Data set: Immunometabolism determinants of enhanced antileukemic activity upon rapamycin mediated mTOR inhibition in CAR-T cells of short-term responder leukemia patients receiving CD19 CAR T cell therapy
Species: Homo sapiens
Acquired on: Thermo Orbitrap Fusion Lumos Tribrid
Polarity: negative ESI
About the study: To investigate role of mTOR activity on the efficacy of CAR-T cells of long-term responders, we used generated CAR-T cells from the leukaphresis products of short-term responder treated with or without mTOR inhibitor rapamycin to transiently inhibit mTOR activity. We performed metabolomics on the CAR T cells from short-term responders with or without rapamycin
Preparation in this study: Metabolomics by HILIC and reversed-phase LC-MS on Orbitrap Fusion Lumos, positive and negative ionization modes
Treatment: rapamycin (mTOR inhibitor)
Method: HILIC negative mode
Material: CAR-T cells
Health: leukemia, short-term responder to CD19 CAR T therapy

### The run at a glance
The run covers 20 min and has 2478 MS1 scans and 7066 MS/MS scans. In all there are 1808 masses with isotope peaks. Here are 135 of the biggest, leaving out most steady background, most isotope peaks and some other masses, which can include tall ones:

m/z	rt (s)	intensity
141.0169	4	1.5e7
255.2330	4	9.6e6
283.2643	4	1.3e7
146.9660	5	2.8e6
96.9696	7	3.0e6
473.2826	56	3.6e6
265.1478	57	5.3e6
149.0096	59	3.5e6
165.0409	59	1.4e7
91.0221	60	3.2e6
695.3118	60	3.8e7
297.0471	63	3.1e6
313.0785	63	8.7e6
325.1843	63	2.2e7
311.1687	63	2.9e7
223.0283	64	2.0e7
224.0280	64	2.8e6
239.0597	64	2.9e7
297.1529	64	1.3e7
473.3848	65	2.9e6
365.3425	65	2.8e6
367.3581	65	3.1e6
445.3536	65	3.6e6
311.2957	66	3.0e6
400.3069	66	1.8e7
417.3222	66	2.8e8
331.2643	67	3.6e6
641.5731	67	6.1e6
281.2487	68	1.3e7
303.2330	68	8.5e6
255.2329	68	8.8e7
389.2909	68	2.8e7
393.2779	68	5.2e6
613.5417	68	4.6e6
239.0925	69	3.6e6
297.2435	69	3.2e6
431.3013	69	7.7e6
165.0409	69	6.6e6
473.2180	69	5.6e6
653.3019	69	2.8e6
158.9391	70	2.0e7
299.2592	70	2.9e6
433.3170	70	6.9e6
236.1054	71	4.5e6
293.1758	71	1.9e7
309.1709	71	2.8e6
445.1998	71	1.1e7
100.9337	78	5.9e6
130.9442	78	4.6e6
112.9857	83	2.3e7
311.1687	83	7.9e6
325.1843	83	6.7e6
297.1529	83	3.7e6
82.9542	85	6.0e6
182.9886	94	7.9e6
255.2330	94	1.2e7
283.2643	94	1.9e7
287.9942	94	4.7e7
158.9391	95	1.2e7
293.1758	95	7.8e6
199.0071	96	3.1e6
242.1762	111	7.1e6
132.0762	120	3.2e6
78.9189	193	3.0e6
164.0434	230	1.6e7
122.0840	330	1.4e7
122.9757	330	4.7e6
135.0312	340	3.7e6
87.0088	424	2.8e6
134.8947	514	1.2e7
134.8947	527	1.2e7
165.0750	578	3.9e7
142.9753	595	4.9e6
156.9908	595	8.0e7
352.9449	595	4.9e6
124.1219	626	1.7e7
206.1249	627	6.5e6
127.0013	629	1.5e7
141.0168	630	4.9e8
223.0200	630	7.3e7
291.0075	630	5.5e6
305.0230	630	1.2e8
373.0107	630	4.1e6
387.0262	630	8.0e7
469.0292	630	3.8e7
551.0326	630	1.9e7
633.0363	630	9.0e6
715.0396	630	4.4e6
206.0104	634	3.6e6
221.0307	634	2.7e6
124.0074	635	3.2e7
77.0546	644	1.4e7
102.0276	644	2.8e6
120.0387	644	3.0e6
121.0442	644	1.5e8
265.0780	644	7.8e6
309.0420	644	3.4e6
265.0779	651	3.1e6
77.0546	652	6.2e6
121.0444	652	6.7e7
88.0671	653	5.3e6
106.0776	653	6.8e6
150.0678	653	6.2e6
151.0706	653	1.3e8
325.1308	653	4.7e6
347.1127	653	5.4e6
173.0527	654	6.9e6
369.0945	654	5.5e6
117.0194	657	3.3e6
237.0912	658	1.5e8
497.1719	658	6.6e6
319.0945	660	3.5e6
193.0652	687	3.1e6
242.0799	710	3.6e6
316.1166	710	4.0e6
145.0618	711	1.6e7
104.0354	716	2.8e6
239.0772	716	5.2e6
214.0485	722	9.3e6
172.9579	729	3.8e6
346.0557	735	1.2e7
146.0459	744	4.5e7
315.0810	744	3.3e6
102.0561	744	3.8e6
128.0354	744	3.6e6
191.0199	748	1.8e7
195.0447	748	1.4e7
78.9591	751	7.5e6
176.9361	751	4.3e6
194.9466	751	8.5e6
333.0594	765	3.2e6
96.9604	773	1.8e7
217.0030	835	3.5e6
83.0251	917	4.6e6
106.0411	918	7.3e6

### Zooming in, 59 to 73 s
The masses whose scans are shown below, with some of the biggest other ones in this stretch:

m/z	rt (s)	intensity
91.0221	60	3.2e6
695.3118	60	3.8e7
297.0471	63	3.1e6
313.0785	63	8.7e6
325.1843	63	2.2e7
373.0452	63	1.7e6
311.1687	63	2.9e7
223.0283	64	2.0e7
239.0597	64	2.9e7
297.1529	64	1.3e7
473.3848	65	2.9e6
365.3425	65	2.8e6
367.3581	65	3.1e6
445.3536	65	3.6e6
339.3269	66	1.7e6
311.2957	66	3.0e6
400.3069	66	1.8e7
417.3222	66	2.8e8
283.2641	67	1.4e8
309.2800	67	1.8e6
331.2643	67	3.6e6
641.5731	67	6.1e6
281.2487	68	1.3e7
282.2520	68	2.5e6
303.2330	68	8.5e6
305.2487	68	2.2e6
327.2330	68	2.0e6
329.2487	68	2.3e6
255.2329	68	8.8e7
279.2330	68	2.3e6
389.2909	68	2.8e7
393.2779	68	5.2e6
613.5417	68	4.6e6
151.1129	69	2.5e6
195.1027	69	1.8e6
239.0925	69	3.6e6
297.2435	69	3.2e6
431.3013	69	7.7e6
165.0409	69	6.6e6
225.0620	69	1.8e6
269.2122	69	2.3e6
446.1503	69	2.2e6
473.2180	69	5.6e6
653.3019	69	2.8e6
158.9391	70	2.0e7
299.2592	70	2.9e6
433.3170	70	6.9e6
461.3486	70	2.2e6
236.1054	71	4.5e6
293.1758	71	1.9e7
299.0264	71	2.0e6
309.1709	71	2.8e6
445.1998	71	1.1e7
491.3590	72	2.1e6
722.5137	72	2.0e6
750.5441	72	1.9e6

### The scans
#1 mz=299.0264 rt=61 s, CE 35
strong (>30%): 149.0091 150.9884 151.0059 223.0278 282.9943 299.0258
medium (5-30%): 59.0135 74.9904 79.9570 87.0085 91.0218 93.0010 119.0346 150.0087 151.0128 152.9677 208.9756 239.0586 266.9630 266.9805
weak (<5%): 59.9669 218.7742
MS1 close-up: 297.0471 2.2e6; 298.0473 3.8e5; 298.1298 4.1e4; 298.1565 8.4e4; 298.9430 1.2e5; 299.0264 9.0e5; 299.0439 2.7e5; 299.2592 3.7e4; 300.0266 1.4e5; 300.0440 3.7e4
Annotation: Possibly a dimer of the ion at 149.0091. Losses from the precursor: C6H10O4 to 152.9677. Fragments with one fitting formula: 119.0346 C4H7O4-, 87.0085 C3H3O3-, 59.0135 C2H3O2-. Tentative formulas, best first: C9H15O7S2-, score 0.11. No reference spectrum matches.

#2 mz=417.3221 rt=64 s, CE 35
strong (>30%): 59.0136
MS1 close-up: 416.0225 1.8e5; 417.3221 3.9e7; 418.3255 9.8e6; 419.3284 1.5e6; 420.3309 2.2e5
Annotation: Composition C23H45O6-; not identified further. A better scan would help confirm this.
Annotated peaks:
  m/z 59.0136 C2H3O2-

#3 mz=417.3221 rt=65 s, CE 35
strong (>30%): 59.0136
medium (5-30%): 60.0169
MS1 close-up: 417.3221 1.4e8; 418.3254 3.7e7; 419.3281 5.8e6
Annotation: Composition C23H45O6-; not identified further.
Annotated peaks:
  m/z 59.0136 C2H3O2-

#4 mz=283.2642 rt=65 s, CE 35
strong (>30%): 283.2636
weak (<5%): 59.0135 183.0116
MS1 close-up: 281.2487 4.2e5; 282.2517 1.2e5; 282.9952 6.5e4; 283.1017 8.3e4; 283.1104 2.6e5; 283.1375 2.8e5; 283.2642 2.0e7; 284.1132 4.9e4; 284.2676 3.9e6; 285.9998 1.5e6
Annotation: Composition C18H35O2-; not identified further. A better scan would help confirm this.
Possible structures for C18H36O2 [M-H]- (probability):
  Palmityl acetate, CCCCCCCCCCCCCCCCOC(C)=O (29%)
  none of these (71%)
Annotated peaks:
  m/z 283.2636 precursor
  m/z 59.0135 C2H3O2-

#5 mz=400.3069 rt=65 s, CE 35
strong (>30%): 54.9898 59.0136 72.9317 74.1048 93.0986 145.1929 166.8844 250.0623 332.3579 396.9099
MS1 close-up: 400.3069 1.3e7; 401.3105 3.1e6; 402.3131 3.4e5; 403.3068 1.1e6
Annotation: Best ion formula, uncertain: C22H42NO5-. Much of the strong signal is not assigned to this ion.

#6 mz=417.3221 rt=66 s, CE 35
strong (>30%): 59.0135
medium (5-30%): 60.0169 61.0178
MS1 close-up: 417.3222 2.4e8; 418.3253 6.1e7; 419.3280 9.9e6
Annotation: Composition C23H45O6-; not identified further.
Annotated peaks:
  m/z 59.0135 C2H3O2-

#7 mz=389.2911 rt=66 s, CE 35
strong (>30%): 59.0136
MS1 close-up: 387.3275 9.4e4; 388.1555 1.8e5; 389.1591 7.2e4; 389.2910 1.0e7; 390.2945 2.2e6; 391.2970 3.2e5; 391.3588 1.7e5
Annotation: Best ion formula, uncertain: C21H41O6-.
Annotated peaks:
  m/z 59.0136 C2H3O2-

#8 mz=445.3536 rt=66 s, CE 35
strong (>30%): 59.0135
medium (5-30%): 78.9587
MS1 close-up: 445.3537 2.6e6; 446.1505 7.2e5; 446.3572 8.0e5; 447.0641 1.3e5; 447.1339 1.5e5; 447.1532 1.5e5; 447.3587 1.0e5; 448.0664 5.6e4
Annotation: Fragments with one fitting formula: 59.0135 C2H3O2-. Tentative formulas, best first: C25H49O6-, score 0.83. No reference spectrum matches.

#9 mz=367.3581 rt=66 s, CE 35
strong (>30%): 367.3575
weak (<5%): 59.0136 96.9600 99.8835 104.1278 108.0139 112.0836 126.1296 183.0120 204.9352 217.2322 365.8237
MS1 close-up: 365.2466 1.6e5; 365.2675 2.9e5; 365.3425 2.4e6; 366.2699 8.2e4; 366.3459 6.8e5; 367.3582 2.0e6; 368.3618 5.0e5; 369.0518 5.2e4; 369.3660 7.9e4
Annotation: Best ion formula, uncertain: C24H47O2-.

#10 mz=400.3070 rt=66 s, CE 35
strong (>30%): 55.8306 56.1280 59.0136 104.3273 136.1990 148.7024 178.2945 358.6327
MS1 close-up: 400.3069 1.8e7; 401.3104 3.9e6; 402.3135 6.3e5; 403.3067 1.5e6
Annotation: Composition C22H42NO5-; not identified further. A better scan would help confirm this. Much of the strong signal is not assigned to this ion.

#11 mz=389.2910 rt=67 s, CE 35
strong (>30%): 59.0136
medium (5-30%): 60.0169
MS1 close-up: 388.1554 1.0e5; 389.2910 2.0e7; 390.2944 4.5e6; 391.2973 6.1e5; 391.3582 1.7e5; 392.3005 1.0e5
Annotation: Best ion formula, uncertain: C21H41O6-.
Annotated peaks:
  m/z 59.0136 C2H3O2-

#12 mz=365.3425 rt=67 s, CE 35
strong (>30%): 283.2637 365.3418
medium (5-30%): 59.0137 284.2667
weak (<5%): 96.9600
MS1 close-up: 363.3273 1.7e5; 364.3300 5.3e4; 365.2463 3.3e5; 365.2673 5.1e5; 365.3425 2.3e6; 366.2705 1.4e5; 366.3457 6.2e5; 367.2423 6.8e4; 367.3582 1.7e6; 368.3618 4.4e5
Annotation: C24H45O2-; most likely C24H46O2 as [M-H]-. No structure assigned.
Annotated peaks:
  m/z 365.3418 precursor
  m/z 283.2637 C18H35O2- (loss of C6H10)
  m/z 59.0137 C2H3O2-

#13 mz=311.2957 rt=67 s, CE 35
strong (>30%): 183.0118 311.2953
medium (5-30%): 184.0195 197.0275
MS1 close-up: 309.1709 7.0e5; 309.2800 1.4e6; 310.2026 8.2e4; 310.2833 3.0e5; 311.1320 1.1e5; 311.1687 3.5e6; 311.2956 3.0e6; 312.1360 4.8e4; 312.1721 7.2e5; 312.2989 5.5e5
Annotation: Best ion formula, uncertain: C20H39O2-. The spectrum may be mixed.

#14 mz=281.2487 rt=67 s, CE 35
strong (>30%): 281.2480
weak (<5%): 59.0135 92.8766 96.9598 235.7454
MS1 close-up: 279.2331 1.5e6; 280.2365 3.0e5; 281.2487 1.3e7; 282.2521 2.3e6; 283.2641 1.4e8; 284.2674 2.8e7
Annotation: Best ion formula, uncertain: C18H33O2-.

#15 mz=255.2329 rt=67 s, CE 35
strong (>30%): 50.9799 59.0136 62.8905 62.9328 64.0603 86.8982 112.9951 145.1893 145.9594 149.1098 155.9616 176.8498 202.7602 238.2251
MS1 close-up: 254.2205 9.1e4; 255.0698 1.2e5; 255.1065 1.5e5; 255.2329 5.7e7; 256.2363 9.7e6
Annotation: Best ion formula, uncertain: C16H31O2-. Much of the strong signal is not assigned to this ion.

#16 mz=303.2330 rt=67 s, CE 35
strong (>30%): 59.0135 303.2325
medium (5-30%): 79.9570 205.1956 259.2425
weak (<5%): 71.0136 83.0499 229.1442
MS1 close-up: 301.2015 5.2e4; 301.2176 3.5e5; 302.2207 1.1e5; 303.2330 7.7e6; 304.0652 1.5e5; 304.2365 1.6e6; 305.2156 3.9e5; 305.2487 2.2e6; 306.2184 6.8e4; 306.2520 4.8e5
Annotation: Tentative: FA 20:4 (C20H32O2, [M-H]-).
Annotated peaks:
  m/z 303.2325 precursor
  m/z 259.2425 C19H31- (loss of CO2)
  m/z 205.1956 C15H25- (loss of C5H6O2)
  m/z 83.0499 C5H7O-
  m/z 71.0136 C3H3O2-
  m/z 59.0135 C2H3O2-

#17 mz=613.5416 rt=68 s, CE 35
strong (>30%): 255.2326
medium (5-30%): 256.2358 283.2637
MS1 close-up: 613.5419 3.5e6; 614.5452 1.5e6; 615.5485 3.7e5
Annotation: Composition C37H73O6-; not identified further.
Annotated peaks:
  m/z 283.2637 C18H35O2-
  m/z 255.2326 C16H31O2-

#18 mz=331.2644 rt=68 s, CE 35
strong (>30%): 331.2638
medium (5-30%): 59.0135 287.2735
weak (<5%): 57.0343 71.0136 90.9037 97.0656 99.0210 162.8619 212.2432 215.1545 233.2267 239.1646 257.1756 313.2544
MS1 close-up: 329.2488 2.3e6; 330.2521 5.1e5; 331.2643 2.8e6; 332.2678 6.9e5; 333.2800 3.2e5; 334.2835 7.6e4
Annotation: Tentatively the lipid FA 22:4 (C22H36O2, [M-H]-).
Annotated peaks:
  m/z 331.2638 precursor
  m/z 287.2735 C21H35- (loss of CO2)
  m/z 233.2267 C17H29- (loss of C5H6O2)
  m/z 97.0656 C6H9O-
  m/z 71.0136 C3H3O2-
  m/z 59.0135 C2H3O2-
  m/z 57.0343 C3H5O-

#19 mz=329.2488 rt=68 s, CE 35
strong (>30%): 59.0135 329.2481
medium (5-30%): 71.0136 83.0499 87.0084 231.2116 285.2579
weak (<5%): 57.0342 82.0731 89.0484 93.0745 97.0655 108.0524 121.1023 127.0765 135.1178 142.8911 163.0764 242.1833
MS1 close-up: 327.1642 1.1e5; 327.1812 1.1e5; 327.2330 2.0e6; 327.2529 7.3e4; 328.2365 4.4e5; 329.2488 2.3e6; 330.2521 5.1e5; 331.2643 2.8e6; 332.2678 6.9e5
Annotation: Composition C22H33O2-; not identified further.
Annotated peaks:
  m/z 329.2481 precursor
  m/z 285.2579 C21H33- (loss of CO2)
  m/z 231.2116 C17H27- (loss of C5H6O2)
  m/z 163.0764 C10H11O2-
  m/z 135.1178 C10H15-
  m/z 127.0765 C7H11O2-
  m/z 121.1023 C9H13-
  m/z 97.0655 C6H9O-
  m/z 83.0499 C5H7O-
  m/z 71.0136 C3H3O2-
  m/z 59.0135 C2H3O2-
  m/z 57.0342 C3H5O-

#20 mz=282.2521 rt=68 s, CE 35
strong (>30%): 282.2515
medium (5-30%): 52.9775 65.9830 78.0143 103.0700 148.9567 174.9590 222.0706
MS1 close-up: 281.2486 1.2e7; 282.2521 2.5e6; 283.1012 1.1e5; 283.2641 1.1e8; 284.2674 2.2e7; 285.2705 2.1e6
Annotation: Best ion formula, uncertain: C18H33O2-. What was isolated is the M+1 isotope of that ion.

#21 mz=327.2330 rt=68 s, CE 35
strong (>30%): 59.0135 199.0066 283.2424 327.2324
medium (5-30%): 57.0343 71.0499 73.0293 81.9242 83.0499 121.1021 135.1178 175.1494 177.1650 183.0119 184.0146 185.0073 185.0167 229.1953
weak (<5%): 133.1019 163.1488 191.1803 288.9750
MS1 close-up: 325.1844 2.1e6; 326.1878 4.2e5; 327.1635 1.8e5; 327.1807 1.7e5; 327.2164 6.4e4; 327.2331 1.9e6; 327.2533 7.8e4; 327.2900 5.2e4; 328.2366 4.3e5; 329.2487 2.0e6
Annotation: Tentatively the lipid FA 22:6 (C22H32O2, [M-H]-).
Annotated peaks:
  m/z 327.2324 precursor
  m/z 283.2424 C21H31- (loss of CO2)
  m/z 229.1953 C17H25- (loss of C5H6O2)
  m/z 191.1803 C14H23-
  m/z 177.1650 C13H21-
  m/z 175.1494 C13H19-
  m/z 163.1488 C12H19-
  m/z 135.1178 C10H15-
  m/z 133.1019 C10H13-
  m/z 121.1021 C9H13-
  m/z 83.0499 C5H7O-
  m/z 73.0293 C3H5O2-
  m/z 71.0499 C4H7O-
  m/z 59.0135 C2H3O2-
  m/z 57.0343 C3H5O-

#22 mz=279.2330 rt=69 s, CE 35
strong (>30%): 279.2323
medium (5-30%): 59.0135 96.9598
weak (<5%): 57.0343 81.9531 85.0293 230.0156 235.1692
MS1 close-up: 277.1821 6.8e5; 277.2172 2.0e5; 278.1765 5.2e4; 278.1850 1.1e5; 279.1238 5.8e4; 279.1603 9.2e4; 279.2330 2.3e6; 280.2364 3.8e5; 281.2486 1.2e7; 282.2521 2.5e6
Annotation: Composition C18H31O2-; not identified further. May be an in-source fragment.

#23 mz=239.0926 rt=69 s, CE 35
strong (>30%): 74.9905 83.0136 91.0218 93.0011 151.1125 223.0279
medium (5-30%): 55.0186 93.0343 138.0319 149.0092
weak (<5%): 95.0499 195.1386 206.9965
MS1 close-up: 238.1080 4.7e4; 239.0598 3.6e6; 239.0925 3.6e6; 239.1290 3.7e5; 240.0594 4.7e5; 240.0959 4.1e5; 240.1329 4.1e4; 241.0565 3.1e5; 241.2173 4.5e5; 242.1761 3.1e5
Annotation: C12H15O5-; most likely C12H16O5 as [M-H]-. No structure assigned. Much of the strong signal is not assigned to this ion. The spectrum may be mixed.

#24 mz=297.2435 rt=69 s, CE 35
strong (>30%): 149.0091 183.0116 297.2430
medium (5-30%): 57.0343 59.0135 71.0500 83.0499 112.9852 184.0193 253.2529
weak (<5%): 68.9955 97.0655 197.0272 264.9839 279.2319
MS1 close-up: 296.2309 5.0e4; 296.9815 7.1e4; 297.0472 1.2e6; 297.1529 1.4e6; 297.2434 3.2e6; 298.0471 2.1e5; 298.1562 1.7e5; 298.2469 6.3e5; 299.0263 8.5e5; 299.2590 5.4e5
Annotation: C18H33O3-; most likely C18H34O3 as [M-H]-. No structure assigned.

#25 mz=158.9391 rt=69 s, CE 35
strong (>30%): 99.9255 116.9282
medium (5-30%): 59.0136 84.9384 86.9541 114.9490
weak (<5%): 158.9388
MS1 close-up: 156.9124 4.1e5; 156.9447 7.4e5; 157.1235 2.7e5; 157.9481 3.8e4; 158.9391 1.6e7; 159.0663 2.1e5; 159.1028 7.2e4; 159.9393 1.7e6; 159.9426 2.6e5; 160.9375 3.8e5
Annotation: Reads as inorganic or metal-containing ion.

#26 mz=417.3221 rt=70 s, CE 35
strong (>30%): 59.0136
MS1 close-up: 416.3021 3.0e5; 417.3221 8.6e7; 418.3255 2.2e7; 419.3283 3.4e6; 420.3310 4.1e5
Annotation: Composition C23H45O6-; not identified further. A better scan would help confirm this.
Annotated peaks:
  m/z 59.0136 C2H3O2-

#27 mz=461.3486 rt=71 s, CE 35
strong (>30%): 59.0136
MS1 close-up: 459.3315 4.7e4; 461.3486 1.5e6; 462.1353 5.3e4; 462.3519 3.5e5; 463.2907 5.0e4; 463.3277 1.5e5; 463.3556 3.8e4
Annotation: Composition C25H49O7-; not identified further.
Annotated peaks:
  m/z 59.0136 C2H3O2-

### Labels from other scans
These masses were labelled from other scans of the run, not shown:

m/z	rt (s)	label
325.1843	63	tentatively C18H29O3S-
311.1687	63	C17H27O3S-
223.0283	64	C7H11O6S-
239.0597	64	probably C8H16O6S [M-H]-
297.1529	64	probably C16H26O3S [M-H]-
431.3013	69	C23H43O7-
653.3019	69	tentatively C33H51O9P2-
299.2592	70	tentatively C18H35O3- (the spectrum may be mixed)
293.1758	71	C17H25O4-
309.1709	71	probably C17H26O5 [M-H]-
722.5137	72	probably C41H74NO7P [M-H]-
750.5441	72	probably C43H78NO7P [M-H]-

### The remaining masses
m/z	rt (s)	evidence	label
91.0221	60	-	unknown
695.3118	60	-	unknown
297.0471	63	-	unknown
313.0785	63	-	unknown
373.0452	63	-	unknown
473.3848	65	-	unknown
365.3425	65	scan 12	probably C24H46O2 [M-H]-
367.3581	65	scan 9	tentatively C24H47O2-
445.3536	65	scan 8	unknown
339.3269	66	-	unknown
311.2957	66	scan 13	tentatively C20H39O2- (the spectrum may be mixed)
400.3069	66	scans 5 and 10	tentatively C22H42NO5- (the spectrum may be mixed)
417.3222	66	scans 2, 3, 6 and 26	probably C23H45O6-
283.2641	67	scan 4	probably C18H35O2-
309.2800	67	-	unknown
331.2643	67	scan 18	tentatively FA 22:4, C22H36O2 [M-H]-
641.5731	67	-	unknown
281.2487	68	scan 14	tentatively C18H33O2-
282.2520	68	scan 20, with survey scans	probably an isotope peak of 281.2487
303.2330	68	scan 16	tentatively FA 20:4 or an isomer, C20H32O2 [M-H]-
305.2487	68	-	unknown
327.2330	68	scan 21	tentatively FA 22:6, C22H32O2 [M-H]-
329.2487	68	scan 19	C22H33O2-
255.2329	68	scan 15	tentatively C16H31O2- (the spectrum may be mixed)
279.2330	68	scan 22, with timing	probably [M-H-H2O]- of the molecule that gives 297.2435 (C18H34O3)
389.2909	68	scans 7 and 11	tentatively C21H41O6-
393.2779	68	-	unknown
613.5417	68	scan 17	C37H73O6-
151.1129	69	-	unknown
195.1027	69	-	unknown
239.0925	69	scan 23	probably C12H16O5 [M-H]- (the spectrum may be mixed)
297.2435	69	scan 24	probably C18H34O3 [M-H]-
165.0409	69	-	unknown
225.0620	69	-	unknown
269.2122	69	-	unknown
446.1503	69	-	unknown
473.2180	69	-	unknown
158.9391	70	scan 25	probably an inorganic or metal-containing ion
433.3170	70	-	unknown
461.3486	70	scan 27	C25H49O7-
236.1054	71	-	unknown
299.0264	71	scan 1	unknown
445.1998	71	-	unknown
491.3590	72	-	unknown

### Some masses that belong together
- At 69 s, 2 masses probably come from one molecule, C18H34O3: 297.2435 [M-H]- and 279.2330 [M-H-H2O]-.